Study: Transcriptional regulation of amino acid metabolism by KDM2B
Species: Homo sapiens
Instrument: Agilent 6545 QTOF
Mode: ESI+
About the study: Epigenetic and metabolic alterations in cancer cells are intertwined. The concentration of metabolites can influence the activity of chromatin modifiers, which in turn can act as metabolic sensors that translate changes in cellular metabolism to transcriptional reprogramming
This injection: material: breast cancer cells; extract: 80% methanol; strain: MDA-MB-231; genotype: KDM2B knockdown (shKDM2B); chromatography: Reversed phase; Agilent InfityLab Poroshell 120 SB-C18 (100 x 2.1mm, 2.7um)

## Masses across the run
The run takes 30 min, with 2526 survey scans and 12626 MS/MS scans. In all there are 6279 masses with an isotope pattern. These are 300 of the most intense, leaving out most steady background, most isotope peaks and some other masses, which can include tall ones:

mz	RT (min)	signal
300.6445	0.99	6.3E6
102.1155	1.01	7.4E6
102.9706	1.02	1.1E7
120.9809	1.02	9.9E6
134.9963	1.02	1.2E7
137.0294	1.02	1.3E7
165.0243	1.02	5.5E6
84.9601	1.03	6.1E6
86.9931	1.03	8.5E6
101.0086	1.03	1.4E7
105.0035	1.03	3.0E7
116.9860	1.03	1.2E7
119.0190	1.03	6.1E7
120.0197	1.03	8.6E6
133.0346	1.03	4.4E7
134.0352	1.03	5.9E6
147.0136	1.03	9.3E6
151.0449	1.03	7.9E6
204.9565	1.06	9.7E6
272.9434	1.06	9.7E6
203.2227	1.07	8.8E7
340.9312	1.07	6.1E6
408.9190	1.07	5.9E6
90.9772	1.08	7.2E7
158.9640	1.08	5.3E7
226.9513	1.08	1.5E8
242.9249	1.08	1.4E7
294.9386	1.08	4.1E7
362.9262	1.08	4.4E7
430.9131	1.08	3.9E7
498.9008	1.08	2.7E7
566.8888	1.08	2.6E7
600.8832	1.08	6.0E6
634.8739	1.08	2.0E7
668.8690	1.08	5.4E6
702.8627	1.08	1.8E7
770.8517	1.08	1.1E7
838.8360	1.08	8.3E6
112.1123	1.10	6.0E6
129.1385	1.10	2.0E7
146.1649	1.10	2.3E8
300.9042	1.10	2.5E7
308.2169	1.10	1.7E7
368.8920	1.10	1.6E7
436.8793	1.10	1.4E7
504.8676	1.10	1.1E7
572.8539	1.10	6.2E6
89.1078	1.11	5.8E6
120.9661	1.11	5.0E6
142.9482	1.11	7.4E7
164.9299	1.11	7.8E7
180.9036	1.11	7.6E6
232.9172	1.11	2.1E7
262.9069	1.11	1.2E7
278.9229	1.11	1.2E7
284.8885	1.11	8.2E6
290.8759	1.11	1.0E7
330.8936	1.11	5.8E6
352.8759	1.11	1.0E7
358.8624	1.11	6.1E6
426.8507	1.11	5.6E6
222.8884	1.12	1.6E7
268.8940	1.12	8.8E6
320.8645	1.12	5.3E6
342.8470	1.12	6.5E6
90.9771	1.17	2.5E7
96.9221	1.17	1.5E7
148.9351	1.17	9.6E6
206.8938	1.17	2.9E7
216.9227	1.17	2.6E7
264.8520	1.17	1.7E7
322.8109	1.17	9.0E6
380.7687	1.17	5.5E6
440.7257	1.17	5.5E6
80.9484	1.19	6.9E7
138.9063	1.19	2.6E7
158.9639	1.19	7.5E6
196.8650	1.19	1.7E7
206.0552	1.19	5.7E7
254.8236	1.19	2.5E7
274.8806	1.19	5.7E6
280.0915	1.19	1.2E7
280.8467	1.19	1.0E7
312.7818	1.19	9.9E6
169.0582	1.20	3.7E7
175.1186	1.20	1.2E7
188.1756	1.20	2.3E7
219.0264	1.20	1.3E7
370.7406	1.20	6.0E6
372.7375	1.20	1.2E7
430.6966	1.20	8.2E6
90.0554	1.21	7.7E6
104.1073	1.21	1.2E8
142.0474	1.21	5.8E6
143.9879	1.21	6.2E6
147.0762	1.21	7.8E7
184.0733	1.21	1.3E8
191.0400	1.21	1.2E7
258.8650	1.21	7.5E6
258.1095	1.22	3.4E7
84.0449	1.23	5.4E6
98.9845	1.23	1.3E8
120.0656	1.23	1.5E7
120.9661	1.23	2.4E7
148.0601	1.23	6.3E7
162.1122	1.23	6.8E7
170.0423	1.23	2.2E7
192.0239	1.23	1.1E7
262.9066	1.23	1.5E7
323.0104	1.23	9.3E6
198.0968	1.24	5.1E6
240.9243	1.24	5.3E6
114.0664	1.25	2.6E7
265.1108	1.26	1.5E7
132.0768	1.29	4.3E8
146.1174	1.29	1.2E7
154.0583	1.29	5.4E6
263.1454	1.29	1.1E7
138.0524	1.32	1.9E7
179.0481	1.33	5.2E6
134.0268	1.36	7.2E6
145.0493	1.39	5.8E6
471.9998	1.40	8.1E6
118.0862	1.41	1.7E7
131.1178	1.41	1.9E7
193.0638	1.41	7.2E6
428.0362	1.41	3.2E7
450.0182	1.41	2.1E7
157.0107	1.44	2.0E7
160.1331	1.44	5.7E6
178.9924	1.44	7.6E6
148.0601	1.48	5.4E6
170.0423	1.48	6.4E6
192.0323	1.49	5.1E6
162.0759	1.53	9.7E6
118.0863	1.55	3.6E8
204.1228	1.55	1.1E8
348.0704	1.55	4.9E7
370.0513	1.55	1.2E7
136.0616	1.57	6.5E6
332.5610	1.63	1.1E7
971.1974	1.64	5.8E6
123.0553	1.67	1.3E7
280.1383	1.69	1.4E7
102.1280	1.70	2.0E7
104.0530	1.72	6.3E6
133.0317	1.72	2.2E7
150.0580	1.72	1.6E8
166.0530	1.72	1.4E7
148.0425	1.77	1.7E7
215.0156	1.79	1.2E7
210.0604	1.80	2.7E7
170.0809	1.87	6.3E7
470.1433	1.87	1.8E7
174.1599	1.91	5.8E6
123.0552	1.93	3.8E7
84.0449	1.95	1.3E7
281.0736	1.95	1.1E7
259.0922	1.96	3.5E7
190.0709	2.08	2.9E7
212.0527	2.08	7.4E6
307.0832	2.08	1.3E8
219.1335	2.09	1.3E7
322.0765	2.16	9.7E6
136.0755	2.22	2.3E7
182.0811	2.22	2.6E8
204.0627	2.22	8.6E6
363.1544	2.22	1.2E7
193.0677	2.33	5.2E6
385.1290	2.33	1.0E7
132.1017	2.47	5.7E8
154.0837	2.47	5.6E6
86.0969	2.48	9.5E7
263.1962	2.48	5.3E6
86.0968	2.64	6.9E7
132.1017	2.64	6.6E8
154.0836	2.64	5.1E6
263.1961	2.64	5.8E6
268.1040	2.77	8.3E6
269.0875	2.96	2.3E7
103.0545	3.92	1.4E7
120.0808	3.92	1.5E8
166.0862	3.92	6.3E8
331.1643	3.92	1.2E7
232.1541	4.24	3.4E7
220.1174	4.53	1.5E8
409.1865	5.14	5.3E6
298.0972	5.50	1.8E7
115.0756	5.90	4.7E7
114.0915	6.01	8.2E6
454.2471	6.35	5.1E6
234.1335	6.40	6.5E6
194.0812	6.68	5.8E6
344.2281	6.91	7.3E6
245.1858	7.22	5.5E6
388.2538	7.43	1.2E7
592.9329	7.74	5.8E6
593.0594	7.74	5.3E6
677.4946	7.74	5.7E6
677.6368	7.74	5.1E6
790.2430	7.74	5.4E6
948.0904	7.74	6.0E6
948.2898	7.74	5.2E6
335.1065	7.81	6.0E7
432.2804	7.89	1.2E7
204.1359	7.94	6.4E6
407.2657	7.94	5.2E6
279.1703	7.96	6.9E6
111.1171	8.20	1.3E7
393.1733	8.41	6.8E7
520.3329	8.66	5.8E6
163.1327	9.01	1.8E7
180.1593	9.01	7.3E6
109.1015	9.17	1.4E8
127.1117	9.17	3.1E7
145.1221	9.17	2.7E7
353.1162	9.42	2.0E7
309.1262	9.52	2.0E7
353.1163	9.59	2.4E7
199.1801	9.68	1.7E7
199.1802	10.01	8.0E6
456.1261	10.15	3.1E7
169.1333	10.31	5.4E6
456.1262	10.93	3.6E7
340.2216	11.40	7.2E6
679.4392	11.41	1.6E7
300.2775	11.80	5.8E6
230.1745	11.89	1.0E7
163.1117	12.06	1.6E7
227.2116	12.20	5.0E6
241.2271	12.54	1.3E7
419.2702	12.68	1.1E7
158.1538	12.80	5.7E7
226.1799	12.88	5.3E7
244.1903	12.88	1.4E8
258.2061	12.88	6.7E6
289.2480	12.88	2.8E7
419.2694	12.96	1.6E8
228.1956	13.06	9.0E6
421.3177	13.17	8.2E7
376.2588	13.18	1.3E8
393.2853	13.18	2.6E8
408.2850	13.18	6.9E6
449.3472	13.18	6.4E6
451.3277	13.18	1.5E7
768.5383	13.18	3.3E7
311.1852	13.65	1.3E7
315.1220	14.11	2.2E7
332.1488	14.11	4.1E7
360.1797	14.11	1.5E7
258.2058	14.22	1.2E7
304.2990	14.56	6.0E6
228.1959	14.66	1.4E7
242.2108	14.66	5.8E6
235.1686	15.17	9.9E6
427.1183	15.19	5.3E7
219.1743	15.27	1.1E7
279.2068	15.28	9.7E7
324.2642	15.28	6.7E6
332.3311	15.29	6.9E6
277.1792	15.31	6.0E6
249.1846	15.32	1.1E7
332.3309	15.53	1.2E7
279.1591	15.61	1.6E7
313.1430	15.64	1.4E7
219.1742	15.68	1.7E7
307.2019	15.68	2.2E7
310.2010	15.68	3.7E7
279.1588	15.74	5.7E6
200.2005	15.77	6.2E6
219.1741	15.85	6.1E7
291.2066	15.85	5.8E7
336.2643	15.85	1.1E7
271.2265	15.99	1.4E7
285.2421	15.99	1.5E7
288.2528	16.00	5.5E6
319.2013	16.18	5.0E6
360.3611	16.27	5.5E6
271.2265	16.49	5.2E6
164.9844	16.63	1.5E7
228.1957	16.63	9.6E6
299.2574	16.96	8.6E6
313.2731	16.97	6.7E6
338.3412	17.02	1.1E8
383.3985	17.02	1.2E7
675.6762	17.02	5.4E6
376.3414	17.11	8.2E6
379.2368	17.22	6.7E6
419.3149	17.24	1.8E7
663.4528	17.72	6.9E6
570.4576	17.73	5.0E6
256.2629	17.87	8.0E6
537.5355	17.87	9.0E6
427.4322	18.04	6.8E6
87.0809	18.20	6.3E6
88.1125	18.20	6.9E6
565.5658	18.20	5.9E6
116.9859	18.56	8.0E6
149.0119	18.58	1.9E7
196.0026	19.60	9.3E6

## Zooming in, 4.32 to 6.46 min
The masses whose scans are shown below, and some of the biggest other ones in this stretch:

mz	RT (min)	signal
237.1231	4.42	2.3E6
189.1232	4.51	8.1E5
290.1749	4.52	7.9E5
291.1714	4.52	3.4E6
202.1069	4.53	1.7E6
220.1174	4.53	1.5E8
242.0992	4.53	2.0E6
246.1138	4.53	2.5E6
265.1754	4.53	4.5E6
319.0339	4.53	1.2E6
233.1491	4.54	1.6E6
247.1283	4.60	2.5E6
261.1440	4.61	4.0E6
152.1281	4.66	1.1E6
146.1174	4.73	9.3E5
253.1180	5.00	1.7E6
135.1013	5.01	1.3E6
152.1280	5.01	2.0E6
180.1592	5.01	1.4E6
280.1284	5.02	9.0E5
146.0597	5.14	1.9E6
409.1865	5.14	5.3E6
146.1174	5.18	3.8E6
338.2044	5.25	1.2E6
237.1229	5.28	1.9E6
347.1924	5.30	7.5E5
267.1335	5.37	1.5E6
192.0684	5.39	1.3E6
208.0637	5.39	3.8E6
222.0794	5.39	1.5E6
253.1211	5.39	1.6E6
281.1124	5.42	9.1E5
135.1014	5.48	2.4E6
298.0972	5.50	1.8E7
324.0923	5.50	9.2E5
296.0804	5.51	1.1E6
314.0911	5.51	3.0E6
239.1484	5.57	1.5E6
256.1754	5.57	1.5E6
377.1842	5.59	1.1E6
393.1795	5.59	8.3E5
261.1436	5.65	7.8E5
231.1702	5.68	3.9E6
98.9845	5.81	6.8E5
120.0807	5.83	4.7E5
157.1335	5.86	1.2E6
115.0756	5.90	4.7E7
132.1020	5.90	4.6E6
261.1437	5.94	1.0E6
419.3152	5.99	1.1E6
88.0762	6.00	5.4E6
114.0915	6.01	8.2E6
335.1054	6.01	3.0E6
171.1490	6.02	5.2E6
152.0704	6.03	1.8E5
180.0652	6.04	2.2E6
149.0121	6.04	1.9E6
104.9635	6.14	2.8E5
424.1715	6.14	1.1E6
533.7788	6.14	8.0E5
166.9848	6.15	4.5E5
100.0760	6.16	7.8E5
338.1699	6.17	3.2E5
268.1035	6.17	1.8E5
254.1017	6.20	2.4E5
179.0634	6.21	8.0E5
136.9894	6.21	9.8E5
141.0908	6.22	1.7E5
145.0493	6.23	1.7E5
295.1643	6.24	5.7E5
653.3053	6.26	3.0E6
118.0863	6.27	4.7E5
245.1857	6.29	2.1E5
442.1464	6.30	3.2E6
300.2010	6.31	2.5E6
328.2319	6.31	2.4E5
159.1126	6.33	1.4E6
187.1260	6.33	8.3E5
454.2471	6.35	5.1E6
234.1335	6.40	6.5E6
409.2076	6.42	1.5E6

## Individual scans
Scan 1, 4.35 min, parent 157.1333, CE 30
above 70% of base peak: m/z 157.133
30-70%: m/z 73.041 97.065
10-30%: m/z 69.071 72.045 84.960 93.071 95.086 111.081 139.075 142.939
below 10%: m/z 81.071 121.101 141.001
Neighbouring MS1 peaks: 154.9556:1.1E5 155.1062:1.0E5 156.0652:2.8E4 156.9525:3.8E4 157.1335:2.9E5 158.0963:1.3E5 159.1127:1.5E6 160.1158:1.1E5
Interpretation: Likely formula C8H16N2O ([M+H]+, ion C8H17N2O+).
Assigned peaks:
  69.071 = C5H9+ (C3H8N2O lost)
  72.045 = C3H6NO+ (C5H11N lost)
  73.041 = C2H5N2O+ (C6H12 lost)
  81.071 = C6H9+ (C2H8N2O lost)
  93.071 = C7H9+
  95.086 = C7H11+ (CH6N2O lost)
  97.065 = C6H9O+ (C2H8N2 lost)
  111.081 = C7H11O+ (CH6N2 lost)
  157.133 = precursor

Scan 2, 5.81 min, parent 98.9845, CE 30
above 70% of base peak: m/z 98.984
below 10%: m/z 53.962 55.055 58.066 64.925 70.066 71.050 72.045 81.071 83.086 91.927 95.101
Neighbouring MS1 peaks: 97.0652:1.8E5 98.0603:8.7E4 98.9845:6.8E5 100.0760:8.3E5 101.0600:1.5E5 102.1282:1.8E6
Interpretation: No annotation.

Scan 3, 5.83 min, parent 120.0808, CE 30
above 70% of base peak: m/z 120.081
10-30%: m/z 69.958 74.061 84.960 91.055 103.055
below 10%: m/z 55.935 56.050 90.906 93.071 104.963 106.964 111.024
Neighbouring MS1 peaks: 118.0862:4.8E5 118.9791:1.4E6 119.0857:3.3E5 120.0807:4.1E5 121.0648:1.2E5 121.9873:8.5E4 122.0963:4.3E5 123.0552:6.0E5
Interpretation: The ion is C8H10N+.

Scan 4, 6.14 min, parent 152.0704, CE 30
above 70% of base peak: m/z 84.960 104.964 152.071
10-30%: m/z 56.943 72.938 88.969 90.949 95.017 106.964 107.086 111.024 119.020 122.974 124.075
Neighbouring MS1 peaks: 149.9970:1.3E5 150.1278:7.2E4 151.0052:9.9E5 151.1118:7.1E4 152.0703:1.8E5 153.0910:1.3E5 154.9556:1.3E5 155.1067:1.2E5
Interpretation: Likely formula C8H9NO2 ([M+H]+, ion C8H10NO2+). Much of the strong signal is not assigned to this ion.

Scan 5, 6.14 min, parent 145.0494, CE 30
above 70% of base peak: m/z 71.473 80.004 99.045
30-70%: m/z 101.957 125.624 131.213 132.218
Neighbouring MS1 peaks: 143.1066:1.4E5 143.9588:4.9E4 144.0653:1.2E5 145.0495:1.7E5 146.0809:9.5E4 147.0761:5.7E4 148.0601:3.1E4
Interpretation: The ion is C6H9O4+. Much of the strong signal is not assigned to this ion.

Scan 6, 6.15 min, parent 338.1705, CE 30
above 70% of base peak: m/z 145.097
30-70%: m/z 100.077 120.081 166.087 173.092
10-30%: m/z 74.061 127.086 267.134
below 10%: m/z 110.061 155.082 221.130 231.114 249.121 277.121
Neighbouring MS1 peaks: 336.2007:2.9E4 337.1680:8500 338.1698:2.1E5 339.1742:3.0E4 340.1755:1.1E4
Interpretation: [M+H]+ of C16H23N3O5; a weak lead is Ala-Thr-Phe, CC(N)C(=O)NC(C(=O)NC(Cc1ccccc1)C(=O)O)C(C)O or something close to it.
Assigned peaks:
  74.061 = C3H8NO+
  100.077 = C5H10NO+
  110.061 = C6H8NO+
  120.081 = C8H10N+
  127.086 = C6H11N2O+
  145.097 = C6H13N2O2+ (C10H11NO3 lost)
  155.082 = C7H11N2O2+ (C9H13NO3 lost)
  166.087 = C9H12NO2+ (C7H12N2O3 lost)
  221.130 = C12H17N2O2+ (C4H7NO3 lost)
  231.114 = C13H15N2O2+ (C3H9NO3 lost)

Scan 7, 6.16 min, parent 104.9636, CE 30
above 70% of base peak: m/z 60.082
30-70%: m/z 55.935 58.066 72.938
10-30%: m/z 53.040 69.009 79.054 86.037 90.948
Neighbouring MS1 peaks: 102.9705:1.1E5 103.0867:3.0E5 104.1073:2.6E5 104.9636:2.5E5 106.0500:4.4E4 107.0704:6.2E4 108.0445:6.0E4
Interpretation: Reads as iron adduct ion (FeCH5O2+). A better scan would help confirm this.

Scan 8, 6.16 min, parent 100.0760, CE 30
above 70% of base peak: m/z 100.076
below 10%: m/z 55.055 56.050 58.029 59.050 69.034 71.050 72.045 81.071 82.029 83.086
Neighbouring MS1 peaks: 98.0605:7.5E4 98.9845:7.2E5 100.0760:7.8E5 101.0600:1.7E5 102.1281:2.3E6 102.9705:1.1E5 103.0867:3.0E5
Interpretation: Ion formula probably C5H10NO+.
Assigned peaks:
  55.055 = C4H7+ (CH3NO lost)
  56.050 = C3H6N+ (C2H4O lost)
  58.029 = C2H4NO+ (C3H6 lost)
  59.050 = C3H7O+ (C2H3N lost)
  69.034 = C4H5O+ (CH5N lost)
  71.050 = C4H7O+ (CH3N lost)
  72.045 = C3H6NO+ (C2H4 lost)
  100.076 = precursor

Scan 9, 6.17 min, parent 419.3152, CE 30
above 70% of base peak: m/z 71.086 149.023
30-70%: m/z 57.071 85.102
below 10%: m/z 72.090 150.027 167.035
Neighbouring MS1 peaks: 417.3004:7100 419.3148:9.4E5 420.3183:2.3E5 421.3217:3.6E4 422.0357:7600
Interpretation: Likely formula C26H42O4 ([M+H]+, ion C26H43O4+). This spectrum alone may not be enough to confirm it.
Assigned peaks:
  57.071 = C4H9+
  71.086 = C5H11+
  85.102 = C6H13+
  149.023 = C8H5O3+

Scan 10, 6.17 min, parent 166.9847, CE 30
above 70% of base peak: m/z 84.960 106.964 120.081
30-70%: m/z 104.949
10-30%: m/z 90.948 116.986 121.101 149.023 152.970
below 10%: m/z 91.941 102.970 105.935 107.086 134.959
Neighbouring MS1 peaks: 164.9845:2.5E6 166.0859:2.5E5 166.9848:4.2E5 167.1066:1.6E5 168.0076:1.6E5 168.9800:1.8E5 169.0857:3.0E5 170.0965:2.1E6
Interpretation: Likely inorganic or metal-containing ion.

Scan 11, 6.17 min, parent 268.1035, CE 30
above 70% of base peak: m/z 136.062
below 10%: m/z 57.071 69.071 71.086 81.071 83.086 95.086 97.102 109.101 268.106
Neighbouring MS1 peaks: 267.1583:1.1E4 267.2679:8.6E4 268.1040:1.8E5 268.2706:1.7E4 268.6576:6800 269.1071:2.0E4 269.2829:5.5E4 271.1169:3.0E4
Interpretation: [M+H]+ of C10H13N5O4; probably Adenosine, Nc1ncnc2c1ncn2C1OC(CO)C(O)C1O or a near isomer. Likely class: Purine nucleosides.
Chance of each structure for C10H13N5O4 [M+H]+:
  40% Adenosine, Nc1ncnc2c1ncn2C1OC(CO)C(O)C1O
  60% other
Assigned peaks:
  81.071 = C6H9+ (C4H5N5O4 lost)
  95.086 = C7H11+ (C3H3N5O4 lost)
  97.102 = C7H13+ (C3HN5O4 lost)
  136.062 = C5H6N5+ (C5H8O4 lost)
  268.106 = precursor

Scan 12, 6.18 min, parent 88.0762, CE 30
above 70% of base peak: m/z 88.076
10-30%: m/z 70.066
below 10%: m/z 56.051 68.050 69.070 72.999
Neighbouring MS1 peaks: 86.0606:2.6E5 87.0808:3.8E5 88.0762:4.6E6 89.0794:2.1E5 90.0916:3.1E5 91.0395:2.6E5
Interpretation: The ion is C4H10NO+.
Chance of each structure:
  28% Diethanolamine, OCCNCCO as [M+H-H2O]+
  5% 1,2-dimethylaziridin-2-ol, CN1CC1(C)O as [M+H]+
  4% 2-(1-Aziridinyl)ethanol, OCCN1CC1 as [M+H]+
  63% other
Assigned peaks:
  70.066 = C4H8N+ (H2O lost)
  88.076 = precursor

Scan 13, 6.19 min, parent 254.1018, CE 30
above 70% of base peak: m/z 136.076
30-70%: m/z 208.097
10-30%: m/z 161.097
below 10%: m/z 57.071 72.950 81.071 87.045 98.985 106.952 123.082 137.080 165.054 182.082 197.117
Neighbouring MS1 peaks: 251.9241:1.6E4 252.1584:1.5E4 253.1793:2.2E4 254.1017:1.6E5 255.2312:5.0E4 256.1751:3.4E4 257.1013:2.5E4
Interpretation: Likely N-Lactoyl-tyrosine (N-Lac-Tyr), CC(O)C(=O)NC(Cc1ccc(O)cc1)C(=O)O (C12H15NO5, [M+H]+). Likely class: Carboxylic acids and derivatives.
Chance of each structure for C12H15NO5 [M+H]+:
  88% N-Lactoyl-tyrosine (N-Lac-Tyr), CC(O)C(=O)NC(Cc1ccc(O)cc1)C(=O)O
  12% other
Assigned peaks:
  87.045 = C4H7O2+ (C8H9NO3 lost)
  136.076 = C8H10NO+ tyrosine immonium
  161.097 = C11H13O+ (CH3NO4 lost)
  165.054 = C9H9O3+ (piece *C(Cc1ccc(O)cc1)C(=O)O)
  182.082 = C9H12NO3+ (piece *NC(Cc1ccc(O)cc1)C(=O)O)
  208.097 = C11H14NO3+ (CH2O2 lost)

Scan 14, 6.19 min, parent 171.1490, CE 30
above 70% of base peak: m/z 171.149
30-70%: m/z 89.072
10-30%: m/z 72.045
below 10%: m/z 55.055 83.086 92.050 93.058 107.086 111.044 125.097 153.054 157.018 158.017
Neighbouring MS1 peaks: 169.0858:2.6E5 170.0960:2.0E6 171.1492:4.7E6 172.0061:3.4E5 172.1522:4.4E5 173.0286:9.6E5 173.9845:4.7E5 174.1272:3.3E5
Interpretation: Tentatively 3-Cyclohexyl-1,1-dimethylurea, CN(C)C(=O)NC1CCCCC1 (C9H18N2O, [M+H]+).
Chance of each structure for C9H18N2O [M+H]+:
  65% 3-Cyclohexyl-1,1-dimethylurea, CN(C)C(=O)NC1CCCCC1
  35% other
Assigned peaks:
  72.045 = C3H6NO+ (C6H13N lost)
  83.086 = C6H11+ (C3H8N2O lost)
  89.072 = C3H9N2O+ (C6H10 lost)
  171.149 = precursor

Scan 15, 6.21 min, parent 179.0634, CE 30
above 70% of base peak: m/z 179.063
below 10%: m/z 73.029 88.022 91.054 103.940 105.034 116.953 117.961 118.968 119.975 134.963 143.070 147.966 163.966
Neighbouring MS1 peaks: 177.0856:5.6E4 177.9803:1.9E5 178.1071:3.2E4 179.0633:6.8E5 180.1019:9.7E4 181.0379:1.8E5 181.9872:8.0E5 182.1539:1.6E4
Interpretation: Likely inorganic or metal-containing ion. A better scan would help confirm this.

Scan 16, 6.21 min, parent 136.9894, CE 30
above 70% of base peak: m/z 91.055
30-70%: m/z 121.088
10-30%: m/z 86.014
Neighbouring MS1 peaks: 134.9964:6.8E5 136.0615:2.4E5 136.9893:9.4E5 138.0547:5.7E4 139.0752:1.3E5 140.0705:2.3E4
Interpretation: Reads as iron adduct ion (FeC2H9O3+). A better scan would help confirm this.

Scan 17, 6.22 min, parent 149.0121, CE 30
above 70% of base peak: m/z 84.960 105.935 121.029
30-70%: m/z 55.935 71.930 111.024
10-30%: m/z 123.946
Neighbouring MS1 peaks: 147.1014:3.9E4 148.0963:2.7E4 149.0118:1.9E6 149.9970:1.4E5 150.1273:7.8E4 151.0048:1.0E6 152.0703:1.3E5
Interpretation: Likely inorganic or metal-containing ion.

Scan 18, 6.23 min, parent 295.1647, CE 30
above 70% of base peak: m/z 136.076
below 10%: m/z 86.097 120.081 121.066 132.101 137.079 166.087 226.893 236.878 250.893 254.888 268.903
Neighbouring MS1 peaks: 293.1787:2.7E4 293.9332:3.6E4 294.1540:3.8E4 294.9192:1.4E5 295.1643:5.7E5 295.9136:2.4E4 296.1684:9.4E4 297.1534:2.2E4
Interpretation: [M+H]+ of C15H22N2O4; probably H-Tyr-Leu-OH, CC(C)CC(NC(=O)C(N)Cc1ccc(O)cc1)C(=O)O or a near isomer. Likely class: Carboxylic acids and derivatives. A better scan would help confirm this.
Chance of each structure for C15H22N2O4 [M+H]+:
  36% H-Tyr-Leu-OH, CC(C)CC(NC(=O)C(N)Cc1ccc(O)cc1)C(=O)O
  8% H-Tyr-Ile-OH, CCC(C)C(NC(=O)C(N)Cc1ccc(O)cc1)C(=O)O
  56% other
Assigned peaks:
  120.081 = C8H10N+ (C7H13NO4 lost)
  136.076 = C8H10NO+ (C7H13NO3 lost)

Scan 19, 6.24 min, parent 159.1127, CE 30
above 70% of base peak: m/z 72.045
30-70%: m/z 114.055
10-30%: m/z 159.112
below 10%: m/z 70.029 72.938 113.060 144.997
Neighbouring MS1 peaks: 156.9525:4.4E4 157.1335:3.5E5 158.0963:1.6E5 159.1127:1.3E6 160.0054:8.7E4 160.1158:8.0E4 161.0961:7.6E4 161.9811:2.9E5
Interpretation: [M+H]+ of C7H14N2O2; a weak lead is N,N-dimethylmorpholine-4-carboxamide, CN(C)C(=O)N1CCOCC1 or something close to it.
Chance of each structure for C7H14N2O2 [M+H]+:
  40% N,N-dimethylmorpholine-4-carboxamide, CN(C)C(=O)N1CCOCC1
  60% other
Assigned peaks:
  72.045 = C3H6NO+ (C4H9NO lost)
  114.055 = C5H8NO2+ (C2H7N lost)
  159.112 = precursor

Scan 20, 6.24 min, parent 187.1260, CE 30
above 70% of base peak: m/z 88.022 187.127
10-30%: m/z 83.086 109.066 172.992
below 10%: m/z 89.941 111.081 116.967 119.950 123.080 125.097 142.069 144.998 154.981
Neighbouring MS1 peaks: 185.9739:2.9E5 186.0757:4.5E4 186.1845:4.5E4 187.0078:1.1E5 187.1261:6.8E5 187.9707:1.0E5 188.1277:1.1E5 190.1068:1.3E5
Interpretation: Likely formula C9H18N2S ([M+H]+, ion C9H19N2S+).
Chance of each structure for C9H18N2S [M+H]+:
  45% 3-cyclohexyl-1,1-dimethylthiourea, CN(C)C(=S)NC1CCCCC1
  55% other
Assigned peaks:
  83.086 = C6H11+ (C3H8N2S lost)
  88.022 = C3H6NS+ (C6H13N lost)
  142.069 = C7H12NS+ (C2H7N lost)
  187.127 = precursor

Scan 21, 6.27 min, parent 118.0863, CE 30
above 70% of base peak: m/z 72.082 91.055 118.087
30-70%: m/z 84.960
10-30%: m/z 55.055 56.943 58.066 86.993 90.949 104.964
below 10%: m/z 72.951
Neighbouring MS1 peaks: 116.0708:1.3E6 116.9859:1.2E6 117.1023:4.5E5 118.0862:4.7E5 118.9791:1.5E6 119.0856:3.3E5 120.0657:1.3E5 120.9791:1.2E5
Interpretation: The ion is C5H12NO2+.

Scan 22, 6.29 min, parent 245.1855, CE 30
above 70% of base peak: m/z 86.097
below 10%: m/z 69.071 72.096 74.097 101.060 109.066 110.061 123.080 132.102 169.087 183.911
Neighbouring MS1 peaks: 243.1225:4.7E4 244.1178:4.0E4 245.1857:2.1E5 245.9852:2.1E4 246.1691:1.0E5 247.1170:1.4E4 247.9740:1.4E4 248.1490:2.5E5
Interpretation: Likely formula C12H24N2O3 ([M+H]+, ion C12H25N2O3+). Likely class: Carboxylic acids and derivatives.
Chance of each structure for C12H24N2O3 [M+H]+:
  6% Isoleucylisoleucine, CCC(C)C(N)C(=O)NC(C(=O)O)C(C)CC
  5% Leucylleucine, CC(C)CC(N)C(=O)NC(CC(C)C)C(=O)O
  5% H-Leu-Ile-OH, CCC(C)C(NC(=O)C(N)CC(C)C)C(=O)O
  4% H-Ile-Leu-OH, CCC(C)C(N)C(=O)NC(CC(C)C)C(=O)O
  80% other
Assigned peaks:
  86.097 = C5H12N+ (C7H13NO3 lost)
  110.061 = C6H8NO+
  132.102 = C6H14NO2+ (C6H11NO lost)

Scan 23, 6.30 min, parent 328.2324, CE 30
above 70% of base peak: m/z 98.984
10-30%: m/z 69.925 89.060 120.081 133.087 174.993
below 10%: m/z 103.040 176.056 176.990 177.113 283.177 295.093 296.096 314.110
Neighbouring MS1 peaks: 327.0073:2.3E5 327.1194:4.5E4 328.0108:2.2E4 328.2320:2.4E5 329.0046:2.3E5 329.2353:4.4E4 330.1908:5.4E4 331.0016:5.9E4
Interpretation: Ion formula probably C14H34NO7+. Much of the strong signal is not assigned to this ion. The spectrum may be mixed.

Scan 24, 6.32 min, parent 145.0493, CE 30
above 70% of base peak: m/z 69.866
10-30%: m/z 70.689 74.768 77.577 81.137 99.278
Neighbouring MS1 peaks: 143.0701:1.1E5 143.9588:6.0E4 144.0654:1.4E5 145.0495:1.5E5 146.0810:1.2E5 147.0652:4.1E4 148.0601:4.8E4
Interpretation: Ion formula probably C6H9O4+. A better scan would help confirm this. Much of the strong signal is not assigned to this ion.

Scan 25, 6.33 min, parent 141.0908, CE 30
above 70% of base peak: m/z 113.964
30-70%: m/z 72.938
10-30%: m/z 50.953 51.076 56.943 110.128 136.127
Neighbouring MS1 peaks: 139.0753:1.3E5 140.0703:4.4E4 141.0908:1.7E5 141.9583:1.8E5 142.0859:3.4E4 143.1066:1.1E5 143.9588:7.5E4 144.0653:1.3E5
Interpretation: Ion formula probably C8H13O2+. Much of the strong signal is not assigned to this ion.

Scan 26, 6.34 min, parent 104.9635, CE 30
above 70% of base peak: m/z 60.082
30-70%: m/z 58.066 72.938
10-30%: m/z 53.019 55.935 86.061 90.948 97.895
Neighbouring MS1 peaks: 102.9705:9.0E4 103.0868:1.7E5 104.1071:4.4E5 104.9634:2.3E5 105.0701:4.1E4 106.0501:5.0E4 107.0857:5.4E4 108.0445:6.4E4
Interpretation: Reads as iron adduct ion (FeCH5O2+).

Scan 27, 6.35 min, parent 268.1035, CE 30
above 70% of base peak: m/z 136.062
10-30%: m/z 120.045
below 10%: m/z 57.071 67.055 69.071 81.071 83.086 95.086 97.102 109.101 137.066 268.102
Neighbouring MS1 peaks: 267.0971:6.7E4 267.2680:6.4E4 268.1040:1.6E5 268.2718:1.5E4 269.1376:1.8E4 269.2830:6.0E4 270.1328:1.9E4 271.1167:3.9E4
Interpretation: [M+H]+ of C10H13N5O4; probably Adenosine, Nc1ncnc2c1ncn2C1OC(CO)C(O)C1O or a near isomer. Likely class: Purine nucleosides.
Chance of each structure for C10H13N5O4 [M+H]+:
  39% Adenosine, Nc1ncnc2c1ncn2C1OC(CO)C(O)C1O
  61% other
Assigned peaks:
  69.071 = C5H9+ (C5H5N5O4 lost)
  81.071 = C6H9+ (C4H5N5O4 lost)
  95.086 = C7H11+ (C3H3N5O4 lost)
  120.045 = C7H6NO+ (C3H8N4O3 lost)
  136.062 = C5H6N5+ (C5H8O4 lost)

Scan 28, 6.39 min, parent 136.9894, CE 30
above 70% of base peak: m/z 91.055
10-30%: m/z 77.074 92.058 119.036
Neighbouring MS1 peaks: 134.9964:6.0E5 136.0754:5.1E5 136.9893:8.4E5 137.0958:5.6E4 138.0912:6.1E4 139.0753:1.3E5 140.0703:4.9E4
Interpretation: Reads as iron adduct ion (FeC2H9O3+). A better scan would help confirm this.

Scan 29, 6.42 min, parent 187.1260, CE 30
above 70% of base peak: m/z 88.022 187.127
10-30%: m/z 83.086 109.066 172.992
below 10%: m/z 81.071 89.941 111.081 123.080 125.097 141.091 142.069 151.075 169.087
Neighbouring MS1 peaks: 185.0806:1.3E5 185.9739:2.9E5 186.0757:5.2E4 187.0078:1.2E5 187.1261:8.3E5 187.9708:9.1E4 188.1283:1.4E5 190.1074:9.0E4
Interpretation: Likely formula C9H18N2S ([M+H]+, ion C9H19N2S+).
Chance of each structure for C9H18N2S [M+H]+:
  45% 3-cyclohexyl-1,1-dimethylthiourea, CN(C)C(=S)NC1CCCCC1
  55% other
Assigned peaks:
  81.071 = C6H9+ (C3H10N2S lost)
  83.086 = C6H11+ (C3H8N2S lost)
  88.022 = C3H6NS+ (C6H13N lost)
  142.069 = C7H12NS+ (C2H7N lost)
  187.127 = precursor

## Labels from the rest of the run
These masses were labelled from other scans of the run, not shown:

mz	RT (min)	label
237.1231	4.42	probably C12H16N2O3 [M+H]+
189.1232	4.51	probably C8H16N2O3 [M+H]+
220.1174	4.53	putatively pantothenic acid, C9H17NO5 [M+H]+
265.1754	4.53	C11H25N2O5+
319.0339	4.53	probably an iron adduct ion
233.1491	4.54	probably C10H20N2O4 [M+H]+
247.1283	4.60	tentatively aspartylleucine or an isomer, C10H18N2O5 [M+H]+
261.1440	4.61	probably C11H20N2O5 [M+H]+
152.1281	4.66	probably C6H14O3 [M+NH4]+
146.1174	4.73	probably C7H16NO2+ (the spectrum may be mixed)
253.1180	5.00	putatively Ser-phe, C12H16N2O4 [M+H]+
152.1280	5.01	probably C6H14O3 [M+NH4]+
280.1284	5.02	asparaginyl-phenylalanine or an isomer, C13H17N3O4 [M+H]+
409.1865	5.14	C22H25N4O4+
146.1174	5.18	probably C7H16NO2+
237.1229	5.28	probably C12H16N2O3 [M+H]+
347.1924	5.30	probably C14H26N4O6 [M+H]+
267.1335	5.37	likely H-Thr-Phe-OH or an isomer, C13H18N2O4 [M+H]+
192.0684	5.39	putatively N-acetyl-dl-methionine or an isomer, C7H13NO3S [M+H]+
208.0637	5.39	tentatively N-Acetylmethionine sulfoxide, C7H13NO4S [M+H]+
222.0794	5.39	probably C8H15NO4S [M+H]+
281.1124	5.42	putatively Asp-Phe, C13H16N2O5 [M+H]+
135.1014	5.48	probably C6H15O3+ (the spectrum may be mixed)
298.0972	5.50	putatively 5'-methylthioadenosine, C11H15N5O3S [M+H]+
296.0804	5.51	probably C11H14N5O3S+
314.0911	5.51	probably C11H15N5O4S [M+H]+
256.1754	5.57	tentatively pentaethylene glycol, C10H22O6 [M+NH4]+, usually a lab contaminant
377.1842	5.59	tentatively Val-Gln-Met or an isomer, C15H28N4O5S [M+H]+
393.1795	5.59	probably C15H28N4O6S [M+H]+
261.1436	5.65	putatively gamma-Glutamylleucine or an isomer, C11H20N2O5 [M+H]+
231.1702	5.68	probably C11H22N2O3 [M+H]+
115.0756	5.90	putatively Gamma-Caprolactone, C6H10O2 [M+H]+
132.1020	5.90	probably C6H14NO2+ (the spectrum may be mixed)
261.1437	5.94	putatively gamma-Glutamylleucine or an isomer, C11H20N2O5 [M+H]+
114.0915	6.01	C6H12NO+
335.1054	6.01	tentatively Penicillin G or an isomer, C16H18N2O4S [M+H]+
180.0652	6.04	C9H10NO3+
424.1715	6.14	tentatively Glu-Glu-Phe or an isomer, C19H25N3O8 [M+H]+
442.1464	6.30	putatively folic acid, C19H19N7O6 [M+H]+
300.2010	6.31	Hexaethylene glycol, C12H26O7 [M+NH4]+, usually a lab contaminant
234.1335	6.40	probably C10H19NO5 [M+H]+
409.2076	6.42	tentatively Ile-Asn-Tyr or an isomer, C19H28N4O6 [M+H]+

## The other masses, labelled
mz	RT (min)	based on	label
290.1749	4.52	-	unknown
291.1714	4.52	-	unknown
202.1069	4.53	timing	probably [M+H-H2O]+ of the molecule that gives 220.1174 (putatively pantothenic acid)
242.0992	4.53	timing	probably [M+Na]+ of the molecule that gives 220.1174 (putatively pantothenic acid)
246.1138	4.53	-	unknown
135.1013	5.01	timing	probably [M+H]+ of the molecule that gives 152.1280 (C6H14O3)
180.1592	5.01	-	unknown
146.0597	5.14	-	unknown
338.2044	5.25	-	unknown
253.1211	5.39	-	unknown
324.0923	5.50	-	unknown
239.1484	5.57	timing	probably [M+H]+ of the molecule that gives 256.1754 (tentatively pentaethylene glycol), usually a lab contaminant
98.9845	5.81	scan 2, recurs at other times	unknown (perhaps background, or a peak's tail)
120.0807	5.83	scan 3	probably C8H10N+
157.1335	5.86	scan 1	probably C8H16N2O [M+H]+
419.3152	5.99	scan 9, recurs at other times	probably C26H42O4 [M+H]+ (perhaps background, or a peak's tail)
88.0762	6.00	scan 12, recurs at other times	C4H10NO+ (perhaps background, or a peak's tail)
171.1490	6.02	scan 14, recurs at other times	tentatively 3-Cyclohexyl-1,1-dimethylurea, C9H18N2O [M+H]+ (perhaps background, or a peak's tail)
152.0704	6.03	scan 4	probably C8H9NO2 [M+H]+ (the spectrum may be mixed)
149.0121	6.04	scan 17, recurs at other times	probably an inorganic or metal-containing ion (perhaps background, or a peak's tail)
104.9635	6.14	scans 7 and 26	probably an iron adduct ion
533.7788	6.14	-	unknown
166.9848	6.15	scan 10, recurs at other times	probably an inorganic or metal-containing ion (perhaps background, or a peak's tail)
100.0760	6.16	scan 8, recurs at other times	tentatively C5H10NO+ (perhaps background, or a peak's tail)
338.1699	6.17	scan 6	tentatively Ala-Thr-Phe or an isomer, C16H23N3O5 [M+H]+
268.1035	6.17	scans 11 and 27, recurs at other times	likely Adenosine or an isomer, C10H13N5O4 [M+H]+ (perhaps background, or a peak's tail)
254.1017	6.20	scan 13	likely N-Lactoyl-tyrosine (N-Lac-Tyr), C12H15NO5 [M+H]+
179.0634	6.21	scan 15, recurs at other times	probably an inorganic or metal-containing ion (perhaps background, or a peak's tail)
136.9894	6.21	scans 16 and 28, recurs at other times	probably an iron adduct ion (perhaps background, or a peak's tail)
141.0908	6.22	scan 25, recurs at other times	tentatively C8H13O2+ (the spectrum may be mixed) (perhaps background, or a peak's tail)
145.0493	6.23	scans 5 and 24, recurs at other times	probably C6H9O4+ (the spectrum may be mixed) (perhaps background, or a peak's tail)
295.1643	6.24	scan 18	likely H-Tyr-Leu-OH or an isomer, C15H22N2O4 [M+H]+
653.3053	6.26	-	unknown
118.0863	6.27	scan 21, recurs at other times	probably C5H12NO2+ (perhaps background, or a peak's tail)
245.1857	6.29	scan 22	probably C12H24N2O3 [M+H]+
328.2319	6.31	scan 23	tentatively C14H34NO7+ (the spectrum may be mixed)
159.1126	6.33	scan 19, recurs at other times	tentatively N,N-dimethylmorpholine-4-carboxamide or an isomer, C7H14N2O2 [M+H]+ (perhaps background, or a peak's tail)
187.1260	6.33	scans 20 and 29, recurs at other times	probably C9H18N2S [M+H]+ (perhaps background, or a peak's tail)
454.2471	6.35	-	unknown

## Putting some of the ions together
- At 4.53 min, 3 masses probably come from one molecule, putatively pantothenic acid (C9H17NO5): 220.1174 [M+H]+, 242.0992 [M+Na]+ and 202.1069 [M+H-H2O]+.
- At 5.01 min, 2 masses probably come from one molecule, C6H14O3: 152.1280 [M+NH4]+ and 135.1013 [M+H]+.
- At 5.57 min, 2 masses probably come from one molecule, tentatively pentaethylene glycol (C10H22O6), usually a lab contaminant: 256.1754 [M+NH4]+ and 239.1484 [M+H]+.